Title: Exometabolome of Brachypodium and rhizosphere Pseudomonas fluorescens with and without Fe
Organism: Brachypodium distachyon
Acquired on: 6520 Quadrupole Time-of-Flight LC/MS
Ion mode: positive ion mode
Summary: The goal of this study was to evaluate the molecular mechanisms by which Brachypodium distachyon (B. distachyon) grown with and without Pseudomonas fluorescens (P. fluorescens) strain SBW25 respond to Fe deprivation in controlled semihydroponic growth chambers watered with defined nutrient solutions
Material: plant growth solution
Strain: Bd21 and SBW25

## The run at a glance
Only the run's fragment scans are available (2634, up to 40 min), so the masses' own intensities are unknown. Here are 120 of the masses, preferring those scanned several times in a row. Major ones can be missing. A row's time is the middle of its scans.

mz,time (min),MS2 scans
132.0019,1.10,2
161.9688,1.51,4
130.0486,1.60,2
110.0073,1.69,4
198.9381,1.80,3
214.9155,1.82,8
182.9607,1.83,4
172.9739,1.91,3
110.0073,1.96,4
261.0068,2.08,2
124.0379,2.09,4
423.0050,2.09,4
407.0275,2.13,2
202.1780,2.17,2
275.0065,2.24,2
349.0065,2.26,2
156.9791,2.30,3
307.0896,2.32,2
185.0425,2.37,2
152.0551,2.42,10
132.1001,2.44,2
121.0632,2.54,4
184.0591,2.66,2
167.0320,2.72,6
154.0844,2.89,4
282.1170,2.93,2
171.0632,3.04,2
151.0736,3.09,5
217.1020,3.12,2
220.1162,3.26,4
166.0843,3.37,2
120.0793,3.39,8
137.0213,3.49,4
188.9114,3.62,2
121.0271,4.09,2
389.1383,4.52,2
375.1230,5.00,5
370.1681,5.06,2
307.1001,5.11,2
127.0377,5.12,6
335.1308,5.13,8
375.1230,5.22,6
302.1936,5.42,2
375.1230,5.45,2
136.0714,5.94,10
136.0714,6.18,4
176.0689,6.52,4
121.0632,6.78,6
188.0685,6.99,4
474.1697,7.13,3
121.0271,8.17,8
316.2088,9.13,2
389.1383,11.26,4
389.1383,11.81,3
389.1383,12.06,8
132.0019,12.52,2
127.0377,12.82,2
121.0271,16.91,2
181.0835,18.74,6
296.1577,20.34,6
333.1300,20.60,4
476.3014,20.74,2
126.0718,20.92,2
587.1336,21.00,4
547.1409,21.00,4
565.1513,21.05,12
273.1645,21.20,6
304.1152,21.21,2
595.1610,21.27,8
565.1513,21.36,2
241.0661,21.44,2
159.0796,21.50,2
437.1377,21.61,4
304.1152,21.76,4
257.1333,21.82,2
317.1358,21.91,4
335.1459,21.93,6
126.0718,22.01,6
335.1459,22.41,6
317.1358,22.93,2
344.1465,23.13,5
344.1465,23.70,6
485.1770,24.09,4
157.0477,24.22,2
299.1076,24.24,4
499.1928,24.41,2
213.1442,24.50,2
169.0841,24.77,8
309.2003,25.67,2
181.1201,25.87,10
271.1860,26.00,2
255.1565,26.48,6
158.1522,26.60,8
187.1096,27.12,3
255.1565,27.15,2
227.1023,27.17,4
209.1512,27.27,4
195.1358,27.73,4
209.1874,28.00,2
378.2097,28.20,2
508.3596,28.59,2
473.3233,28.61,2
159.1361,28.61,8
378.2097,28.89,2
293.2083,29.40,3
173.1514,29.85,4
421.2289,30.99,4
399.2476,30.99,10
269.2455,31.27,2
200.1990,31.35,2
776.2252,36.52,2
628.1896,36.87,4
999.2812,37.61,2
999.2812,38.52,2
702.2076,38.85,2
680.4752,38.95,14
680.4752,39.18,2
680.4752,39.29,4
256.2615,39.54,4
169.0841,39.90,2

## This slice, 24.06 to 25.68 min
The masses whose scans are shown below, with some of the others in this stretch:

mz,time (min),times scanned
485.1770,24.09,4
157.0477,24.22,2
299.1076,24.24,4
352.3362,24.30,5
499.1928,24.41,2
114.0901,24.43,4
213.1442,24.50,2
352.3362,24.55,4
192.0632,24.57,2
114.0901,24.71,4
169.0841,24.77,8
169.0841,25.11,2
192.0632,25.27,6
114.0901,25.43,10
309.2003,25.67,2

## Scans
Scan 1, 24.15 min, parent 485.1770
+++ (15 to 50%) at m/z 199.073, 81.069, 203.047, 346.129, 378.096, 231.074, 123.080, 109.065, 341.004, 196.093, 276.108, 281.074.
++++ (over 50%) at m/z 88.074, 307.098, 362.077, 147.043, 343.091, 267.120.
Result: Small ions: 123.080 C8H11O+, 109.065 C7H9O+, 88.074 C4H10NO+, 81.069 C6H9+. No formula scored well. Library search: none.

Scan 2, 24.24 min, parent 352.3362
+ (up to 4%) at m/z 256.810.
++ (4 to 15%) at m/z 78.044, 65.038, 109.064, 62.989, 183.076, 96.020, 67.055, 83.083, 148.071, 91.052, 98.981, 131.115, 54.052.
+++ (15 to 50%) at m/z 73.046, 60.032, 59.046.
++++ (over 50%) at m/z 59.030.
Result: Small ions: 67.055 C5H7+, 65.038 C5H5+. No formula scored well. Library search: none.

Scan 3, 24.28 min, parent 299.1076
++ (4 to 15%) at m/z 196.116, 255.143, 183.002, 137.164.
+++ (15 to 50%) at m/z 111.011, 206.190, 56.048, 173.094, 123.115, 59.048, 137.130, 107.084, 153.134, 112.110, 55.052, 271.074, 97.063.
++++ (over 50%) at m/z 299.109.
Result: Best ion formula, uncertain: C12H20NaO7+. This scan alone may not settle the call.

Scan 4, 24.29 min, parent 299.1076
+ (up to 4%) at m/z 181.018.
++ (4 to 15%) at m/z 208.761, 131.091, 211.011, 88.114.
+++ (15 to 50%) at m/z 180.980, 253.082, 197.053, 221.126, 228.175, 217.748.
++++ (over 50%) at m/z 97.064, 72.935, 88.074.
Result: Best ion formula, uncertain: C12H20NaO7+. This scan alone may not settle the call. Much of the strong signal is not assigned to this ion.

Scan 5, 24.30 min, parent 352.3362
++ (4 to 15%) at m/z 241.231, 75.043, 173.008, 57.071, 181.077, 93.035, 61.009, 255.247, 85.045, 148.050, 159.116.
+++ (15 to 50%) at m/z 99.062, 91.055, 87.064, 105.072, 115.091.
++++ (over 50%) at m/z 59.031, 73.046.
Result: Small ions: 75.043 C3H7O2+. No formula scored well. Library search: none.

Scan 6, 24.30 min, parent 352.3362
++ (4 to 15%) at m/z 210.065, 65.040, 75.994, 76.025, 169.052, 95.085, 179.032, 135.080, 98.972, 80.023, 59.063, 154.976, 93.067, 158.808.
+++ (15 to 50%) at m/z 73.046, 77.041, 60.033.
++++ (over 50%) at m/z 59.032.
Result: Small ions: 135.080 C9H11O+, 95.085 C7H11+, 80.023 C3H2N3+. No formula scored well. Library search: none.

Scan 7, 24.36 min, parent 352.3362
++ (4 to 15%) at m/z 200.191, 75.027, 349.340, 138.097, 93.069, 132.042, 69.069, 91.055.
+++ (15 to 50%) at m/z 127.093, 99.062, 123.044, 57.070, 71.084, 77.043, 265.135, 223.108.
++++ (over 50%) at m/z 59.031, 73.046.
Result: Small ions: 93.069 C7H9+, 71.084 C5H11+, 69.069 C5H9+, 57.070 C4H9+. No formula scored well. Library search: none.

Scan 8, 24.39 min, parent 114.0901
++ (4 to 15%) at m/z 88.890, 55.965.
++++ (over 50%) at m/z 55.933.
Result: Best ion formula, uncertain: C6H12NO+. Much of the strong signal is not assigned to this ion.

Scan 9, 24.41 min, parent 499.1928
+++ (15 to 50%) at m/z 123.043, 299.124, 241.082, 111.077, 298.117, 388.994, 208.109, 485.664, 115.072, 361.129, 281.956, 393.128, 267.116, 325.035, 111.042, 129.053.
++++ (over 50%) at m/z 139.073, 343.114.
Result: No formula scored well. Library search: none.

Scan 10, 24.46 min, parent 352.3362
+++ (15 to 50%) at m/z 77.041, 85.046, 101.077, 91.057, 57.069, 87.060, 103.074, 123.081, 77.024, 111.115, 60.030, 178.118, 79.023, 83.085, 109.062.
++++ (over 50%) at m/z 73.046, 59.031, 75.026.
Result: Small ions: 83.085 C6H11+, 57.069 C4H9+. No formula scored well. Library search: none.

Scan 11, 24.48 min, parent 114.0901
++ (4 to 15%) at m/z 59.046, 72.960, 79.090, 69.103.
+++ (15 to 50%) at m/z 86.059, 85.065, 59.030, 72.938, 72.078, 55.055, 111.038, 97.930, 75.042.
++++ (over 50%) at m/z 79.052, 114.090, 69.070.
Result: C6H12NO+; most likely C6H11NO as [M+H]+. No structure assigned.

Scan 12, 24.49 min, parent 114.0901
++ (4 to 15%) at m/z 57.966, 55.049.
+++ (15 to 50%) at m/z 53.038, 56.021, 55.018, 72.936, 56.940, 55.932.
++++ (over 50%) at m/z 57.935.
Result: Composition C6H12NO+; not identified further. Much of the strong signal is not assigned to this ion.

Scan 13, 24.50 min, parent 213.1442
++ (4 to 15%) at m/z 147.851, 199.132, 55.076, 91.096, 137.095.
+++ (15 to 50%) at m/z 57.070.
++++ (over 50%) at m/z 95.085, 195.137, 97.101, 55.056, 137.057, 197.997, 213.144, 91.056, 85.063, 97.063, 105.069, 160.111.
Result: Small ions: 57.070 C4H9+. No formula scored well. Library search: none.

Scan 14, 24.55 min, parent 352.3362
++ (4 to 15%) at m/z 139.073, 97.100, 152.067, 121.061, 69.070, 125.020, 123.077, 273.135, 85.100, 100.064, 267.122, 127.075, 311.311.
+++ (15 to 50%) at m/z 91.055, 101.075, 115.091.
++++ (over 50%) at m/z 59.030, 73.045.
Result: Small ions: 97.100 C7H13+, 85.100 C6H13+, 69.070 C5H9+. No formula scored well. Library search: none.

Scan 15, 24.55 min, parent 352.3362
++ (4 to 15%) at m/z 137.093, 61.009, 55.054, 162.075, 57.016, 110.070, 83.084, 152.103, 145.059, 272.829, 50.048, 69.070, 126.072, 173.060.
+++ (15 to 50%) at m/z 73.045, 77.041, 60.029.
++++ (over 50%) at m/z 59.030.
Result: Small ions: 145.059 C5H9N2O3+, 110.070 C5H8N3+, 69.070 C5H9+, 55.054 C4H7+. No formula scored well. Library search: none.

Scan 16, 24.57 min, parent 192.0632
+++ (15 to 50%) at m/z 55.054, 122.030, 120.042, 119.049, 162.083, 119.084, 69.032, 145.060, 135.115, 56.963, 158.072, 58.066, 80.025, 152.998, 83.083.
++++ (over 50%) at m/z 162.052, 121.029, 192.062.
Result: Losses from the precursor: CH2O to 162.052. Small ions: 55.054 C4H7+. No formula scored well. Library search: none.

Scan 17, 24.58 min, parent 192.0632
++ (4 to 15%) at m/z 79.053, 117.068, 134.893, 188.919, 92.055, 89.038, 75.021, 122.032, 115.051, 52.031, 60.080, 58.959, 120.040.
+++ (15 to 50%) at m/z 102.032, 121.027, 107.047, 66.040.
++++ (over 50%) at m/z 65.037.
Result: C10H10NO3+; most likely C10H9NO3 as [M+H]+. No structure assigned. Estimated probability 0.76.
Fragment ions: 65.037 = C5H5+; 79.053 = C6H7+; 89.038 = C7H5+; 102.032 = C7H4N+ (C3H6O3 lost); 121.027 = C7H5O2+ (C3H5NO lost)

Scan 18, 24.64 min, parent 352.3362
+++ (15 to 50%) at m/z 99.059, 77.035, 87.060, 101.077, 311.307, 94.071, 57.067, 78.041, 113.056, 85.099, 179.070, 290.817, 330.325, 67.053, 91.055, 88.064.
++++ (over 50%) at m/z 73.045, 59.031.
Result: No formula scored well. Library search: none.

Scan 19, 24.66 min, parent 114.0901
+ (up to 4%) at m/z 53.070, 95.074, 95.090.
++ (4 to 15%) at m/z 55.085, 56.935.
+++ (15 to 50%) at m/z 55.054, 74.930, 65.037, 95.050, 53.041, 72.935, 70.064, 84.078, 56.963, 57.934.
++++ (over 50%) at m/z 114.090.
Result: C6H12NO+; most likely C6H11NO as [M+H]+. No structure assigned.

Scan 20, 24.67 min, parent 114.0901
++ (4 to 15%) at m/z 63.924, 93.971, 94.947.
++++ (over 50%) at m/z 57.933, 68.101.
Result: Best ion formula, uncertain: C6H12NO+. Much of the strong signal is not assigned to this ion.

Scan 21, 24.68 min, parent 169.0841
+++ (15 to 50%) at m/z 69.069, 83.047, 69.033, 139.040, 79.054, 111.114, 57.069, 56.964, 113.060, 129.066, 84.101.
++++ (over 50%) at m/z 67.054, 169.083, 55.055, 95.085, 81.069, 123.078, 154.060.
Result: Losses from the precursor: CH2O2 to 123.078, C2H2O3 to 95.085. Small ions: 95.085 C7H11+, 81.069 C6H9+, 79.054 C6H7+, 69.069 C5H9+, 67.054 C5H7+, 57.069 C4H9+. No formula scored well. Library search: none.

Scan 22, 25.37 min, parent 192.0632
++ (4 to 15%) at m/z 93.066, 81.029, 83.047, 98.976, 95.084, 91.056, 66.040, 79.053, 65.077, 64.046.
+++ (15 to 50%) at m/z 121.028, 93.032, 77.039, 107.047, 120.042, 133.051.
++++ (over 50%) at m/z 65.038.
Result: C10H10NO3+; most likely C10H9NO3 as [M+H]+. No structure assigned. This scan alone may not settle the call. Estimated probability 0.77.
Fragment ions: 65.038 = C5H5+; 77.039 = C6H5+; 79.053 = C6H7+; 93.032 = C6H5O+ (C4H5NO2 lost); 121.028 = C7H5O2+ (C3H5NO lost); 133.051 = C8H7NO+•

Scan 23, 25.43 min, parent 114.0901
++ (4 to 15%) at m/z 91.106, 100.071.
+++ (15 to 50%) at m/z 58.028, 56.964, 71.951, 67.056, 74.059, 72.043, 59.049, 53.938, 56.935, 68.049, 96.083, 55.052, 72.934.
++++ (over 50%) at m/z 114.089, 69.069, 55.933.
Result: C6H12NO+; most likely C6H11NO as [M+H]+. No structure assigned.

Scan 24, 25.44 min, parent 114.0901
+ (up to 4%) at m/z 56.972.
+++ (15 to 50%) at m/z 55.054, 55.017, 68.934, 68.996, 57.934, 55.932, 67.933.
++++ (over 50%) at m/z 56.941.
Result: Composition C6H12NO+; not identified further. Much of the strong signal is not assigned to this ion.

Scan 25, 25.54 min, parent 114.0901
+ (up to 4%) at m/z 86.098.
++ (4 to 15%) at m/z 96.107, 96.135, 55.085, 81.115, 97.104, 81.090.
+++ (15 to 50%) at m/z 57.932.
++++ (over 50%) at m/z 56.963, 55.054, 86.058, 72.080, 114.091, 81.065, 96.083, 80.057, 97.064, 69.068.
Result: C6H12NO+; most likely C6H11NO as [M+H]+. No structure assigned.

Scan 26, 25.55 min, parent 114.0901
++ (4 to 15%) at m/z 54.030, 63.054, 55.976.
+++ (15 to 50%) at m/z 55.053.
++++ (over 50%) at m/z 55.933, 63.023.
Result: Best ion formula, uncertain: C6H12NO+. Much of the strong signal is not assigned to this ion.

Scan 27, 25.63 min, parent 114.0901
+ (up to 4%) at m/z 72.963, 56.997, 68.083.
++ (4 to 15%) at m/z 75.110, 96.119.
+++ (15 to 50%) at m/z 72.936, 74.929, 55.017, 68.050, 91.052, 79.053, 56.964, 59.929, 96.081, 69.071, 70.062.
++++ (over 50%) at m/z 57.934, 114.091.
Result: C6H12NO+; most likely C6H11NO as [M+H]+. No structure assigned. Much of the strong signal is not assigned to this ion.

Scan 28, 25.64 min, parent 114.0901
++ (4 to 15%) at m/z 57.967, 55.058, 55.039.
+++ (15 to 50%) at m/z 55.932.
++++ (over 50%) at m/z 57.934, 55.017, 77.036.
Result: Best ion formula, uncertain: C6H12NO+. This scan alone may not settle the call. Much of the strong signal is not assigned to this ion.

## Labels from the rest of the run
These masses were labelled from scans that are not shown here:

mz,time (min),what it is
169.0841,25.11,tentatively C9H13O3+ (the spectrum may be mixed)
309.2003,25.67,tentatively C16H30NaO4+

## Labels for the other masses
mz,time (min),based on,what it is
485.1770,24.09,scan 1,no label
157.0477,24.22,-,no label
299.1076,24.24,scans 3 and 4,tentatively C12H20NaO7+
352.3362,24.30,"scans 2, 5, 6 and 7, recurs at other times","no label (perhaps background, or a peak's tail)"
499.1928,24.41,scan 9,no label
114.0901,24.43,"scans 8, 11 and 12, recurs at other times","probably C6H11NO [M+H]+ (perhaps background, or a peak's tail)"
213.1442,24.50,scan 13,no label
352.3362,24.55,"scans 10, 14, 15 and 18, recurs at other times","no label (perhaps background, or a peak's tail)"
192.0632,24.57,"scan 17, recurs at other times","probably C10H9NO3 [M+H]+ (perhaps background, or a peak's tail)"
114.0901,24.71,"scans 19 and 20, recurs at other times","probably C6H11NO [M+H]+ (perhaps background, or a peak's tail)"
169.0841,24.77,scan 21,no label
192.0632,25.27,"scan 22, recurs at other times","probably C10H9NO3 [M+H]+ (perhaps background, or a peak's tail)"
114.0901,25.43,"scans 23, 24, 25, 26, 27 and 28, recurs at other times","probably C6H11NO [M+H]+ (perhaps background, or a peak's tail)"